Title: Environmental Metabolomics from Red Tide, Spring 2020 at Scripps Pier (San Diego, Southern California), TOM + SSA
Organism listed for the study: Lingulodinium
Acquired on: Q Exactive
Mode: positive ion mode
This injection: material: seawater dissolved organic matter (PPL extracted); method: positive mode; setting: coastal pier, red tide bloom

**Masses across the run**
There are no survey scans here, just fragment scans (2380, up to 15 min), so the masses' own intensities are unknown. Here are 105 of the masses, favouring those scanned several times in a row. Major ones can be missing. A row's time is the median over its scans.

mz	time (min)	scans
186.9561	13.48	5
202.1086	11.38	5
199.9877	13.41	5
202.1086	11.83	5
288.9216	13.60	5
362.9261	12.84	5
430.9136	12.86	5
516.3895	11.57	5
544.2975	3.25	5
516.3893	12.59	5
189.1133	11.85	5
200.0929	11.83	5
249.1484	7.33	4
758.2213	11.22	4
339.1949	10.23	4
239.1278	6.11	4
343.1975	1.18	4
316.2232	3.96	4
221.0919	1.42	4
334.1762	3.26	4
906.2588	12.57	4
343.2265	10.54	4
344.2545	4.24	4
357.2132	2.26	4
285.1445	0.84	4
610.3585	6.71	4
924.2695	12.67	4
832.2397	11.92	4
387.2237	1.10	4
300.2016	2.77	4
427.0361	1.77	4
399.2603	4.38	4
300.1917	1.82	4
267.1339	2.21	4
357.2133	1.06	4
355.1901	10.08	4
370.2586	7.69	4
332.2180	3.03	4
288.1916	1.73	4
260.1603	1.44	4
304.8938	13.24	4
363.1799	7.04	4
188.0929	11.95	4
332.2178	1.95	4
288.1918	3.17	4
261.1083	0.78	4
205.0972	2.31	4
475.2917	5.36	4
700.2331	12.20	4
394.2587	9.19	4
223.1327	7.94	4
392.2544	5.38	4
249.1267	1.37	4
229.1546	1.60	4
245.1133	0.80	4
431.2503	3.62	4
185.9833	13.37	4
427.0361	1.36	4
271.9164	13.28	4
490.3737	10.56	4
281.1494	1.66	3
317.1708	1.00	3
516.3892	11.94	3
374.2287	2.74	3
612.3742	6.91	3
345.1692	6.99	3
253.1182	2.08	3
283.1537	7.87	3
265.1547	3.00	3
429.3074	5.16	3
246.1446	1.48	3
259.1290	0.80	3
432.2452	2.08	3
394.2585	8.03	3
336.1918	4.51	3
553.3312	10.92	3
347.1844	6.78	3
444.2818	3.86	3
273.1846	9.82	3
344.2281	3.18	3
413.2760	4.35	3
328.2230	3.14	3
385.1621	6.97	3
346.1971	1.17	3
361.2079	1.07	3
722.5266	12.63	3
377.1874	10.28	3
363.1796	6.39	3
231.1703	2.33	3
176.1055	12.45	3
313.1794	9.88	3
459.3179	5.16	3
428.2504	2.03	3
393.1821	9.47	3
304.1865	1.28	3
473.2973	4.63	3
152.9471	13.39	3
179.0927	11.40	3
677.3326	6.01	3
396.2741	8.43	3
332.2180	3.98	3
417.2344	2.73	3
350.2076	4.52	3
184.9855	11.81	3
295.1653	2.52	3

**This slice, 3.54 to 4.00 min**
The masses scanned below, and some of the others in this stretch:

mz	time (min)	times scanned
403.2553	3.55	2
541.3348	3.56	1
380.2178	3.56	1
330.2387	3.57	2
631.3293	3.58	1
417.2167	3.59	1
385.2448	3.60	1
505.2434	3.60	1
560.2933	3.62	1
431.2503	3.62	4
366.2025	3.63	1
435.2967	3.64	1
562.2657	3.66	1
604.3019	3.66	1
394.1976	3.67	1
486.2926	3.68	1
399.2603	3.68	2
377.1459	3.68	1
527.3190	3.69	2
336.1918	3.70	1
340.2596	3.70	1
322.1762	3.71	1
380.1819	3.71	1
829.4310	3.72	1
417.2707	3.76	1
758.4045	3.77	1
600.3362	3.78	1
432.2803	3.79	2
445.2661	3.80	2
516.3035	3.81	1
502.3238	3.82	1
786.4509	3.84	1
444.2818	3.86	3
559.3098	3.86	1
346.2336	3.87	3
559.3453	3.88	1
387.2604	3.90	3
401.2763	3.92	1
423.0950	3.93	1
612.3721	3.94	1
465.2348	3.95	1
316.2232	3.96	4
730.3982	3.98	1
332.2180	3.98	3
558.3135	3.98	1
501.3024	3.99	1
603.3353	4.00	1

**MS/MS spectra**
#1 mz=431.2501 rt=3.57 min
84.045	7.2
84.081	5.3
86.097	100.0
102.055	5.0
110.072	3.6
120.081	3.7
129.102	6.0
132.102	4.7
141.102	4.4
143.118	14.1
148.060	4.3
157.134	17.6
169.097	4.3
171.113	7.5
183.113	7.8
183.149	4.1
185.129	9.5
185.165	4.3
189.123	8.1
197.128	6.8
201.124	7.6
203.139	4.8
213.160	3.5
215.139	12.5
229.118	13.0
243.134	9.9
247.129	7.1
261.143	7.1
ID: C19H35N4O7+; most likely C19H34N4O7 as [M+H]+. No structure assigned. Estimated probability 0.94.
Peaks: 84.045 C4H6NO+; 84.081 C5H10N+; 86.097 C5H12N+; 102.055 C4H8NO2+; 132.102 C6H14NO2+; 141.102 C7H13N2O+; 143.118 C7H15N2O+; 148.060 C5H10NO4+; 157.134 C8H17N2O+; 169.097 C8H13N2O2+; 171.113 C8H15N2O2+; 183.113 C9H15N2O2+; 183.149 C10H19N2O+; 185.129 C9H17N2O2+; 185.165 C10H21N2O+; 189.123 C8H17N2O3+; 197.128 C10H17N2O2+; 201.124 C9H17N2O3+; 203.139 C9H19N2O3+; 215.139 C10H19N2O3+; 229.118 C10H17N2O4+; 243.134 C11H19N2O4+; 247.129 C10H19N2O5+

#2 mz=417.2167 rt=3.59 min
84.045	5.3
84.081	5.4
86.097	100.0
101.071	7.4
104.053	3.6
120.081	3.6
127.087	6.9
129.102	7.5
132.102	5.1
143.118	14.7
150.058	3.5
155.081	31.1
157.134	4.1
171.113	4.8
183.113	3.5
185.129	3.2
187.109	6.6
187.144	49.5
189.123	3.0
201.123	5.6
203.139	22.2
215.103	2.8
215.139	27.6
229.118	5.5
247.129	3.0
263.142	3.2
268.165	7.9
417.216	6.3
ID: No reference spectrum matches. Formula candidates: C26H29N2O3+ 0.72; C18H33N4O5S+ 0.14. If right, neutral C26H28N2O3, [M+H]+. If C26H29N2O3+: fragments: 215.139 C10H19N2O3+, 203.139 C9H19N2O3+, 201.123 C9H17N2O3+, 187.144 C9H19N2O2+, 187.109 C8H15N2O3+, 171.113 C8H15N2O2+, 157.134 C8H17N2O+, 155.081 C7H11N2O2+, 143.118 C7H15N2O+, 132.102 C6H14NO2+, 127.087 C6H11N2O+, 101.071 C4H9N2O+, 86.097 C5H12N+, 84.081 C5H10N+, 84.045 C4H6NO+.

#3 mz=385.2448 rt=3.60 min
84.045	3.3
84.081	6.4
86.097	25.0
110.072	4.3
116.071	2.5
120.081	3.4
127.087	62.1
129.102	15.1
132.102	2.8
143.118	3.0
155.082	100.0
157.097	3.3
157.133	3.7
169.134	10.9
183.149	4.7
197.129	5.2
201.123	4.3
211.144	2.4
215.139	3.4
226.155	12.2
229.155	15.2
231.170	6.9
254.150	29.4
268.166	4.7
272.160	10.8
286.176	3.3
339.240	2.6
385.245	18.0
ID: C18H33N4O5+; most likely C18H32N4O5 as [M+H]+. No structure assigned. Estimated probability 0.73.
Peaks: 84.081 C5H10N+; 86.097 C5H12N+; 110.072 C5H8N3+; 127.087 C6H11N2O+; 155.082 C7H11N2O2+; 169.134 C9H17N2O+; 183.149 C10H19N2O+; 197.129 C10H17N2O2+; 201.123 C9H17N2O3+; 226.155 C11H20N3O2+; 229.155 C11H21N2O3+; 231.170 C11H23N2O3+; 254.150 C12H20N3O3+; 268.166 C13H22N3O3+; 272.160 C12H22N3O4+; 385.245 C18H33N4O5+ precursor

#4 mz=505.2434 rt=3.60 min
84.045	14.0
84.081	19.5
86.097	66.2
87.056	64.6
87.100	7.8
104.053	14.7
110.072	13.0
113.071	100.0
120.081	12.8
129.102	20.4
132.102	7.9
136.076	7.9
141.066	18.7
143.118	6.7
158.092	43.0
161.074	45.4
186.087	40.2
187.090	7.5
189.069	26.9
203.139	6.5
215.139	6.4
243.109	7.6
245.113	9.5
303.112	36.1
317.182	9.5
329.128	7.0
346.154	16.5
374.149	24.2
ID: C20H37N6O7S+; most likely C20H36N6O7S as [M+H]+. No structure assigned. Estimated probability 0.99.
Peaks: 84.045 C4H6NO+; 84.081 C5H10N+; 86.097 C5H12N+; 87.056 C3H7N2O+; 104.053 C4H10NS+; 110.072 C5H8N3+; 113.071 C5H9N2O+; 132.102 C6H14NO2+; 136.076 C8H10NO+; 141.066 C6H9N2O2+; 143.118 C7H15N2O+; 158.092 C6H12N3O2+; 161.074 C6H13N2OS+; 186.087 C7H12N3O3+; 203.139 C9H19N2O3+; 215.139 C10H19N2O3+; 243.109 C9H15N4O4+; 245.113 C10H17N2O5+; 303.112 C11H19N4O4S+; 317.182 C13H25N4O5+; 329.128 C13H21N4O4S+; 346.154 C13H24N5O4S+; 374.149 C14H24N5O5S+

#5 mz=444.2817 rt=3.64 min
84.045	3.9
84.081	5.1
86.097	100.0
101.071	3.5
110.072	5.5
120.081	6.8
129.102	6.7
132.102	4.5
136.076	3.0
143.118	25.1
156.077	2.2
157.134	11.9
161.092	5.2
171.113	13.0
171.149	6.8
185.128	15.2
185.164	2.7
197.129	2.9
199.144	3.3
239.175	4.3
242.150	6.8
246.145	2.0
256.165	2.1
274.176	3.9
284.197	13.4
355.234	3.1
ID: C20H38N5O6+; most likely C20H37N5O6 as [M+H]+. No structure assigned. Estimated probability 0.91.
Peaks: 84.081 C5H10N+; 86.097 C5H12N+; 110.072 C5H8N3+; 132.102 C6H14NO2+; 143.118 C7H15N2O+; 157.134 C8H17N2O+; 161.092 C6H13N2O3+; 171.113 C8H15N2O2+; 171.149 C9H19N2O+; 185.128 C9H17N2O2+; 239.175 C13H23N2O2+; 242.150 C11H20N3O3+; 284.197 C14H26N3O3+

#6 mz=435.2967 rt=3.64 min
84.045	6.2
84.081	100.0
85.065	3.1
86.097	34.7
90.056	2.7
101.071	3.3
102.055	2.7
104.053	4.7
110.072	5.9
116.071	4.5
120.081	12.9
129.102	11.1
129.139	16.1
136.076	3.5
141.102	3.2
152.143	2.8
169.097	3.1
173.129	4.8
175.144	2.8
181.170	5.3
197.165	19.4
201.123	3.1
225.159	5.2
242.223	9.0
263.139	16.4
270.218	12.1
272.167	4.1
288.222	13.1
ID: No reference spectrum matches. Formula candidates: C23H39N4O4+ 0.35. By mass alone: 129.139 C7H17N2+, 110.072 C5H8N3+, 86.097 C5H12N+, 84.081 C5H10N+, 84.045 C4H6NO+. Commonly read as 86.097 (leucine or isoleucine immonium), 84.081 (lysine or pipecolate immonium), though other structures fit.

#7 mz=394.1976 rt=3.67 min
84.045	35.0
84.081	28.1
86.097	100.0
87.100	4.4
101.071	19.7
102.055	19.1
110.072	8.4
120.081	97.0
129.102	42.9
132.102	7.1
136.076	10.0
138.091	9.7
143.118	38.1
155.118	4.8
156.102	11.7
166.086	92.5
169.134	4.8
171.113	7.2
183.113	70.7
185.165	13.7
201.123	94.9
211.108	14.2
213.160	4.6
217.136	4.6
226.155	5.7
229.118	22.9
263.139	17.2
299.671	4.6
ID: C19H27N3O6, [M+H]+: Glu-Val-Phe or an isomer (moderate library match). CC(C)C(NC(=O)C(N)CCC(=O)O)C(=O)NC(Cc1ccccc1)C(=O)O.
Peaks: 84.045 C4H6NO+; 84.081 C5H10N+; 86.097 C5H12N+; 102.055 C4H8NO2+; 110.072 C5H8N3+; 136.076 C8H10NO+; 138.091 C8H12NO+; 143.118 C7H15N2O+; 155.118 C8H15N2O+; 156.102 C8H14NO2+; 166.086 C9H12NO2+; 171.113 C8H15N2O2+; 183.113 C9H15N2O2+; 185.165 C10H21N2O+; 201.123 C9H17N2O3+; 211.108 C10H15N2O3+; 229.118 C10H17N2O4+

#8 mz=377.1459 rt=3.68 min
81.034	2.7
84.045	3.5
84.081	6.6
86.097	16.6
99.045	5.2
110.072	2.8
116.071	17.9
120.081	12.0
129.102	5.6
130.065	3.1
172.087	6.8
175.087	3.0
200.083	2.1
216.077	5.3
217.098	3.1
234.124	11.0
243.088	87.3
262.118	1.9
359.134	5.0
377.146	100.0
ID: [M+H]+ of C17H20N4O6; best candidate, uncertain: Riboflavin, Cc1cc2nc3c(=O)[nH]c(=O)nc-3n(CC(O)C(O)C(O)CO)c2cc1C. Estimated probability 0.67.
Peaks: 84.045 C4H6NO+; 84.081 C5H10N+; 86.097 C5H12N+; 99.045 C5H7O2+; 116.071 C5H10NO2+; 172.087 C10H10N3+; 216.077 C11H10N3O2+; 234.124 C12H16N3O2+; 243.088 C12H11N4O2+; 377.146 C17H21N4O6+ precursor
Chance of each structure for C17H20N4O6 [M+H]+: Riboflavin, Cc1cc2nc3c(=O)[nH]c(=O)nc-3n(CC(O)C(O)C(O)CO)c2cc1C: 67%; Cc1cc2nc(-c3nnco3)c(=O)n(CC(O)C(O)C(O)CO)c2cc1C: 8%; Cc1cccc2c1nc1c(=O)n(C)c(=O)nc-1n2CC(O)C(O)C(O)CO: 7%; Cc1cc2nc3[nH]c(=O)n(CC(O)C(O)C(O)CO)c(=O)c3nc2cc1C: 6%; other: 12%

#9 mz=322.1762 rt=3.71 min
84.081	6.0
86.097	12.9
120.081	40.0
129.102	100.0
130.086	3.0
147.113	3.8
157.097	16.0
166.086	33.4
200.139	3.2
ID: C16H24N3O4+; most likely C16H23N3O4 as [M+H]+. No structure assigned. Estimated probability 0.99.
Peaks: 84.081 C5H10N+; 86.097 C5H12N+; 157.097 C7H13N2O2+; 166.086 C9H12NO2+

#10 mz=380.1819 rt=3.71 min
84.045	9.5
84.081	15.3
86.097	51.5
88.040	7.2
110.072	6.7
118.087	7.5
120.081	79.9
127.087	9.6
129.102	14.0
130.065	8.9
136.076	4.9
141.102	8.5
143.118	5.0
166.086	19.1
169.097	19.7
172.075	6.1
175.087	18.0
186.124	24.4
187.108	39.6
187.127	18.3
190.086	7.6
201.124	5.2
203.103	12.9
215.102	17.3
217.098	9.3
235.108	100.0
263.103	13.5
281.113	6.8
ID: C18H26N3O6+; most likely C18H25N3O6 as [M+H]+. No structure assigned. Estimated probability 0.84.
Peaks: 84.045 C4H6NO+; 84.081 C5H10N+; 86.097 C5H12N+; 88.040 C3H6NO2+; 110.072 C5H8N3+; 118.087 C5H12NO2+; 127.087 C6H11N2O+; 130.065 C9H8N+; 136.076 C8H10NO+; 141.102 C7H13N2O+; 143.118 C7H15N2O+; 166.086 C9H12NO2+; 169.097 C8H13N2O2+; 172.075 C11H10NO+; 175.087 C10H11N2O+; 186.124 C8H16N3O2+; 187.108 C8H15N2O3+; 190.086 C11H12NO2+; 201.124 C9H17N2O3+; 203.103 C8H15N2O4+; 215.102 C9H15N2O4+; 217.098 C12H13N2O2+; 235.108 C12H15N2O3+; 263.103 C13H15N2O4+; 281.113 C13H17N2O5+ (C5H9NO lost)
Chance of each structure for C18H25N3O6 [M+H]+: Val-Asp-Phe, CC(C)C(N)C(=O)NC(CC(=O)O)C(=O)NC(Cc1ccccc1)C(=O)O: 11%; Asp-Val-Phe, CC(C)C(NC(=O)C(N)CC(=O)O)C(=O)NC(Cc1ccccc1)C(=O)O: 10%; Asp-Phe-Val, CC(C)C(NC(=O)C(Cc1ccccc1)NC(=O)C(N)CC(=O)O)C(=O)O: 10%; Phe-Asp-Val, CC(C)C(NC(=O)C(CC(=O)O)NC(=O)C(N)Cc1ccccc1)C(=O)O: 9%; other: 60%

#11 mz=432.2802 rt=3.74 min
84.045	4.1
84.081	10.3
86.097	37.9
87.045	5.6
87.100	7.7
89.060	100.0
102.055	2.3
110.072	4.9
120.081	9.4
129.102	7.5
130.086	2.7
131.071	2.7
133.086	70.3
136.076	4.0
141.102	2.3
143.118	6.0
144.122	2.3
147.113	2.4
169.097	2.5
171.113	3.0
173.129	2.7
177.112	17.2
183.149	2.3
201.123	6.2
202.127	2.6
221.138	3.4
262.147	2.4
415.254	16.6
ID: Composition C18H42NO10+; not identified further. Estimated probability 1.00.
Peaks: 87.045 C4H7O2+; 89.060 C4H9O2+; 133.086 C6H13O3+; 177.112 C8H17O4+; 415.254 C18H39O10+ (NH3 lost)

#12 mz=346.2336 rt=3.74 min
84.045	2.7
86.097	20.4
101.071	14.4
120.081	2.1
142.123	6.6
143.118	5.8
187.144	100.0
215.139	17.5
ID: Tentatively Thr-Ile-Leu, CCC(C)C(NC(=O)C(N)C(C)O)C(=O)NC(CC(C)C)C(=O)O or a related isomer (C16H31N3O5, [M+H]+). Estimated probability 0.51.
Peaks: 86.097 C5H12N+; 101.071 C4H9N2O+; 142.123 C8H16NO+; 143.118 C7H15N2O+; 187.144 C9H19N2O2+; 215.139 C10H19N2O3+
Chance of each structure for C16H31N3O5 [M+H]+: Thr-Ile-Leu, CCC(C)C(NC(=O)C(N)C(C)O)C(=O)NC(CC(C)C)C(=O)O: 9%; Thr-Ile-Ile, CCC(C)C(NC(=O)C(NC(=O)C(N)C(C)O)C(C)CC)C(=O)O: 5%; Thr-Leu-Leu, CC(C)CC(NC(=O)C(CC(C)C)NC(=O)C(N)C(C)O)C(=O)O: 5%; Thr-Leu-Ile, CCC(C)C(NC(=O)C(CC(C)C)NC(=O)C(N)C(C)O)C(=O)O: 4%; other: 77%

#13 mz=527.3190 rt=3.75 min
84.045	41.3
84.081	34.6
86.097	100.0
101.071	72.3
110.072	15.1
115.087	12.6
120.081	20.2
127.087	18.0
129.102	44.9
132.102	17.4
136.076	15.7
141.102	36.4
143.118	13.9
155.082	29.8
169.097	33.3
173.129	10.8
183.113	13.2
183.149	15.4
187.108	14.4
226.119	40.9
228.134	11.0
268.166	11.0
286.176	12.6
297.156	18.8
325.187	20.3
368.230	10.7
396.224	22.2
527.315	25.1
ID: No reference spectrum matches. No formula scored well. By mass alone: 173.129 C8H17N2O2+, 169.097 C8H13N2O2+, 155.082 C7H11N2O2+, 143.118 C7H15N2O+, 141.102 C7H13N2O+, 136.076 C8H10NO+, 132.102 C6H14NO2+, 127.087 C6H11N2O+, 115.087 C5H11N2O+, 110.072 C5H8N3+, 101.071 C4H9N2O+, 86.097 C5H12N+, 84.081 C5H10N+, 84.045 C4H6NO+. Commonly read as 136.076 (tyrosine immonium), 110.072 (histidine immonium), 86.097 (leucine or isoleucine immonium), though other structures fit.

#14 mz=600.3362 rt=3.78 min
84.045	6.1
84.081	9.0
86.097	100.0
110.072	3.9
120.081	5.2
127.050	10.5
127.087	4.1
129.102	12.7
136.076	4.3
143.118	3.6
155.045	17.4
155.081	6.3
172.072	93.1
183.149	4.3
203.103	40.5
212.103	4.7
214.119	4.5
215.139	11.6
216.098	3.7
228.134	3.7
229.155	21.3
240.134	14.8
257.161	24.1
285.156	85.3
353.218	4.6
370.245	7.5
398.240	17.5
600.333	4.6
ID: C26H46N7O9+; most likely C26H45N7O9 as [M+H]+. No structure assigned. Estimated probability 0.78.
Peaks: 84.045 C4H6NO+; 84.081 C5H10N+; 86.097 C5H12N+; 127.050 C5H7N2O2+; 127.087 C6H11N2O+; 136.076 C8H10NO+; 155.045 C6H7N2O3+; 155.081 C7H11N2O2+; 172.072 C6H10N3O3+; 183.149 C10H19N2O+; 203.103 C8H15N2O4+; 212.103 C9H14N3O3+; 214.119 C9H16N3O3+; 215.139 C10H19N2O3+; 229.155 C11H21N2O3+; 240.134 C11H18N3O3+; 257.161 C11H21N4O3+; 600.333 C26H46N7O9+ precursor

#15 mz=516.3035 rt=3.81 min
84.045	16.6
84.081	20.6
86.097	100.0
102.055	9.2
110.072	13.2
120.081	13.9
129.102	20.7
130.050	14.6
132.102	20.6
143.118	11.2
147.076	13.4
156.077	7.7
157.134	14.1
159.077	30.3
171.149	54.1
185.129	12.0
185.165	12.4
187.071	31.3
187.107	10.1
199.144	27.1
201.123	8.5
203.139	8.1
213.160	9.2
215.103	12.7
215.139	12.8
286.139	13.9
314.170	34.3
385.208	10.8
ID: C23H42N5O8+; most likely C23H41N5O8 as [M+H]+. No structure assigned. This scan alone may not settle the call. Estimated probability 0.77.
Peaks: 84.045 C4H6NO+; 84.081 C5H10N+; 86.097 C5H12N+; 102.055 C4H8NO2+; 110.072 C5H8N3+; 130.050 C5H8NO3+; 132.102 C6H14NO2+; 143.118 C7H15N2O+; 147.076 C5H11N2O3+; 156.077 C6H10N3O2+; 157.134 C8H17N2O+; 159.077 C6H11N2O3+; 171.149 C9H19N2O+; 185.129 C9H17N2O2+; 185.165 C10H21N2O+; 187.071 C7H11N2O4+; 187.107 C8H15N2O3+; 199.144 C10H19N2O2+; 201.123 C9H17N2O3+; 203.139 C9H19N2O3+; 213.160 C11H21N2O2+; 215.103 C9H15N2O4+; 215.139 C10H19N2O3+; 286.139 C12H20N3O5+; 385.208 C17H29N4O6+

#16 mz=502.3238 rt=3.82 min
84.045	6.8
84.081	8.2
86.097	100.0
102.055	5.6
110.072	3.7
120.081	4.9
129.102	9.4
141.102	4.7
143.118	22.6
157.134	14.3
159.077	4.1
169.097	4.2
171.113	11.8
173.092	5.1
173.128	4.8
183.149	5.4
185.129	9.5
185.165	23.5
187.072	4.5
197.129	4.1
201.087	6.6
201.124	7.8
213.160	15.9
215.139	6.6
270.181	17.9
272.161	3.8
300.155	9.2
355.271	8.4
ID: C23H44N5O7+; most likely C23H43N5O7 as [M+H]+. No structure assigned. Estimated probability 0.75.
Peaks: 84.045 C4H6NO+; 84.081 C5H10N+; 86.097 C5H12N+; 102.055 C4H8NO2+; 141.102 C7H13N2O+; 143.118 C7H15N2O+; 157.134 C8H17N2O+; 159.077 C6H11N2O3+; 169.097 C8H13N2O2+; 171.113 C8H15N2O2+; 173.092 C7H13N2O3+; 173.128 C8H17N2O2+; 183.149 C10H19N2O+; 185.129 C9H17N2O2+; 185.165 C10H21N2O+; 187.072 C7H11N2O4+; 197.129 C10H17N2O2+; 201.087 C8H13N2O4+; 201.124 C9H17N2O3+; 213.160 C11H21N2O2+; 215.139 C10H19N2O3+; 270.181 C13H24N3O3+; 300.155 C13H22N3O5+; 355.271 C18H35N4O3+

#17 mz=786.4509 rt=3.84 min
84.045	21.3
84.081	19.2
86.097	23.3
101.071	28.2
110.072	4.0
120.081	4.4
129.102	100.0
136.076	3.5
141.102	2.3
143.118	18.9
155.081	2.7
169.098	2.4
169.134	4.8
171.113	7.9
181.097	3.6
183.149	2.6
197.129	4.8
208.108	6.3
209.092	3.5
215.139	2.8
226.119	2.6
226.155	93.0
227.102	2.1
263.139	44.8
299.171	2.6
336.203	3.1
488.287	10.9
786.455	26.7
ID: Tentative composition C38H60N9O9+. Estimated probability 0.63.
Peaks: 84.045 C4H6NO+; 84.081 C5H10N+; 86.097 C5H12N+; 101.071 C4H9N2O+; 143.118 C7H15N2O+; 169.134 C9H17N2O+; 171.113 C8H15N2O2+; 197.129 C10H17N2O2+; 208.108 C10H14N3O2+; 226.155 C11H20N3O2+; 263.139 C14H19N2O3+; 786.455 C38H60N9O9+ precursor

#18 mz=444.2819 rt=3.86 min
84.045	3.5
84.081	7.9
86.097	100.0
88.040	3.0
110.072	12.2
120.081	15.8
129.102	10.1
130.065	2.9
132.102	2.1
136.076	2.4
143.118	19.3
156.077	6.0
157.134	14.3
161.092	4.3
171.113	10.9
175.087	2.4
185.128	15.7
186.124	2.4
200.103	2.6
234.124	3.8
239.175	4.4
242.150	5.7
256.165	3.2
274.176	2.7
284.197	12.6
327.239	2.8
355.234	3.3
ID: C20H38N5O6+; most likely C20H37N5O6 as [M+H]+. No structure assigned. Estimated probability 0.89.
Peaks: 84.081 C5H10N+; 86.097 C5H12N+; 110.072 C5H8N3+; 143.118 C7H15N2O+; 156.077 C6H10N3O2+; 157.134 C8H17N2O+; 161.092 C6H13N2O3+; 171.113 C8H15N2O2+; 185.128 C9H17N2O2+; 239.175 C13H23N2O2+; 242.150 C11H20N3O3+; 284.197 C14H26N3O3+

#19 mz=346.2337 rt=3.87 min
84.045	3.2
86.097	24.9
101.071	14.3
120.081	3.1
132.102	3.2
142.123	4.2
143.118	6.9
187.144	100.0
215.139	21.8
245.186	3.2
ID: C16H32N3O5+; most likely C16H31N3O5 as [M+H]+. No structure assigned. Estimated probability 0.97.
Peaks: 86.097 C5H12N+; 101.071 C4H9N2O+; 142.123 C8H16NO+; 143.118 C7H15N2O+; 187.144 C9H19N2O2+; 215.139 C10H19N2O3+
Chance of each structure for C16H31N3O5 [M+H]+: Thr-Ile-Ile, CCC(C)C(NC(=O)C(NC(=O)C(N)C(C)O)C(C)CC)C(=O)O: 13%; Thr-Ile-Leu, CCC(C)C(NC(=O)C(N)C(C)O)C(=O)NC(CC(C)C)C(=O)O: 7%; Thr-Leu-Ile, CCC(C)C(NC(=O)C(CC(C)C)NC(=O)C(N)C(C)O)C(=O)O: 5%; other: 75%

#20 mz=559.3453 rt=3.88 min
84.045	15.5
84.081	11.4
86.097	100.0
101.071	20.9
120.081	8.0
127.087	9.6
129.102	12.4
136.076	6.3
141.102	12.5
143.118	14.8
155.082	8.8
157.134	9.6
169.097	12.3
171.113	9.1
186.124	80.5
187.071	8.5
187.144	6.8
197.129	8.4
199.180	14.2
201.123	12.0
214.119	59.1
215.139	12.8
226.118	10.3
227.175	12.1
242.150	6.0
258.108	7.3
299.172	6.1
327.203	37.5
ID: Tentative composition C25H47N6O8+. This spectrum alone may not be enough to confirm it. Estimated probability 0.63.
Peaks: 84.045 C4H6NO+; 84.081 C5H10N+; 86.097 C5H12N+; 101.071 C4H9N2O+; 127.087 C6H11N2O+; 136.076 C8H10NO+; 141.102 C7H13N2O+; 143.118 C7H15N2O+; 155.082 C7H11N2O2+; 157.134 C8H17N2O+; 169.097 C8H13N2O2+; 171.113 C8H15N2O2+; 186.124 C8H16N3O2+; 187.071 C7H11N2O4+; 187.144 C9H19N2O2+; 197.129 C10H17N2O2+; 199.180 C11H23N2O+; 201.123 C9H17N2O3+; 214.119 C9H16N3O3+; 215.139 C10H19N2O3+; 226.118 C10H16N3O3+; 227.175 C12H23N2O2+; 242.150 C11H20N3O3+; 258.108 C10H16N3O5+; 299.172 C13H23N4O4+

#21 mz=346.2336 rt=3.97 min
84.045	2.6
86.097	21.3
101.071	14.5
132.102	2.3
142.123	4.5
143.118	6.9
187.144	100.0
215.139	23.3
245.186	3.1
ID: Tentatively Thr-Ile-Leu, CCC(C)C(NC(=O)C(N)C(C)O)C(=O)NC(CC(C)C)C(=O)O or a related isomer (C16H31N3O5, [M+H]+). Estimated probability 0.51.
Peaks: 86.097 C5H12N+; 101.071 C4H9N2O+; 142.123 C8H16NO+; 143.118 C7H15N2O+; 187.144 C9H19N2O2+; 215.139 C10H19N2O3+
Chance of each structure for C16H31N3O5 [M+H]+: Thr-Ile-Leu, CCC(C)C(NC(=O)C(N)C(C)O)C(=O)NC(CC(C)C)C(=O)O: 9%; Thr-Ile-Ile, CCC(C)C(NC(=O)C(NC(=O)C(N)C(C)O)C(C)CC)C(=O)O: 5%; Thr-Leu-Leu, CC(C)CC(NC(=O)C(CC(C)C)NC(=O)C(N)C(C)O)C(=O)O: 5%; Thr-Leu-Ile, CCC(C)C(NC(=O)C(CC(C)C)NC(=O)C(N)C(C)O)C(=O)O: 4%; other: 77%

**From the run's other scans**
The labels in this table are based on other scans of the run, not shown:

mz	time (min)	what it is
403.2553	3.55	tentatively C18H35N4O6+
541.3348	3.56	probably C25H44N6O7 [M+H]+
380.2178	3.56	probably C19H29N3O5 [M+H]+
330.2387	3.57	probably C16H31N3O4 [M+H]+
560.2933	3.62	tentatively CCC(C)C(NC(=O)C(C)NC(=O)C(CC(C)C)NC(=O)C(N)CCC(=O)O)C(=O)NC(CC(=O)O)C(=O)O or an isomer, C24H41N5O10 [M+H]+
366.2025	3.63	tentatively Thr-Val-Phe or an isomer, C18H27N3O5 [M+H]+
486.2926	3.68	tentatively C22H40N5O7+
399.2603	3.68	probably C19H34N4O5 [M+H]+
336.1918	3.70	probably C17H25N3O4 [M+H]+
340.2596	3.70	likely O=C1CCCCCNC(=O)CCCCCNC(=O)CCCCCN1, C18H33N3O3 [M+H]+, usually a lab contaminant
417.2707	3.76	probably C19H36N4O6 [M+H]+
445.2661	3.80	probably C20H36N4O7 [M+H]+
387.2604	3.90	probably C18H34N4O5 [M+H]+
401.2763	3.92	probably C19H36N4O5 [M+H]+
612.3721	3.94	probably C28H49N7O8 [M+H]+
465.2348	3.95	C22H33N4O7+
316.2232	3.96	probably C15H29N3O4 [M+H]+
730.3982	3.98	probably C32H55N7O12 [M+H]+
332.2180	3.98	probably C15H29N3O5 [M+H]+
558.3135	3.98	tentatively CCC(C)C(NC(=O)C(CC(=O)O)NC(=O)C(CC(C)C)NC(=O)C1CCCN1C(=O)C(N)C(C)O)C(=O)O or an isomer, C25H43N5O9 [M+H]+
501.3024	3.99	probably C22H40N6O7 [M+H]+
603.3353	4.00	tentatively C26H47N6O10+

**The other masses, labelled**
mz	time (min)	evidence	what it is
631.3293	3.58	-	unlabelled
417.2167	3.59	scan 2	unlabelled
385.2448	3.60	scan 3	probably C18H32N4O5 [M+H]+
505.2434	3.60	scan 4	probably C20H36N6O7S [M+H]+
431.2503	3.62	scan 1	probably C19H34N4O7 [M+H]+
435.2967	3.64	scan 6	unlabelled
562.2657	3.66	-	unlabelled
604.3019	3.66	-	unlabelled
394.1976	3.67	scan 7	tentatively Glu-Val-Phe or an isomer, C19H27N3O6 [M+H]+
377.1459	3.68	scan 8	tentatively Riboflavin, C17H20N4O6 [M+H]+
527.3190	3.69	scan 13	unlabelled
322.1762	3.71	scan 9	probably C16H23N3O4 [M+H]+
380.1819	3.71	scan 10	probably C18H25N3O6 [M+H]+
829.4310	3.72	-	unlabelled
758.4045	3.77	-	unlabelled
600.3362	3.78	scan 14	probably C26H45N7O9 [M+H]+
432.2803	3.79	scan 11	C18H42NO10+, in a PEG-type series, so probably a contaminant
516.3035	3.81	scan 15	probably C23H41N5O8 [M+H]+
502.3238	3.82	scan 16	probably C23H43N5O7 [M+H]+
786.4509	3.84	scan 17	tentatively C38H60N9O9+
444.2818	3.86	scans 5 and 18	probably C20H37N5O6 [M+H]+
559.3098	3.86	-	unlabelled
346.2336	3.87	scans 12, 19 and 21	tentatively Thr-Ile-Leu or an isomer, C16H31N3O5 [M+H]+
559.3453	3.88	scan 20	tentatively C25H47N6O8+
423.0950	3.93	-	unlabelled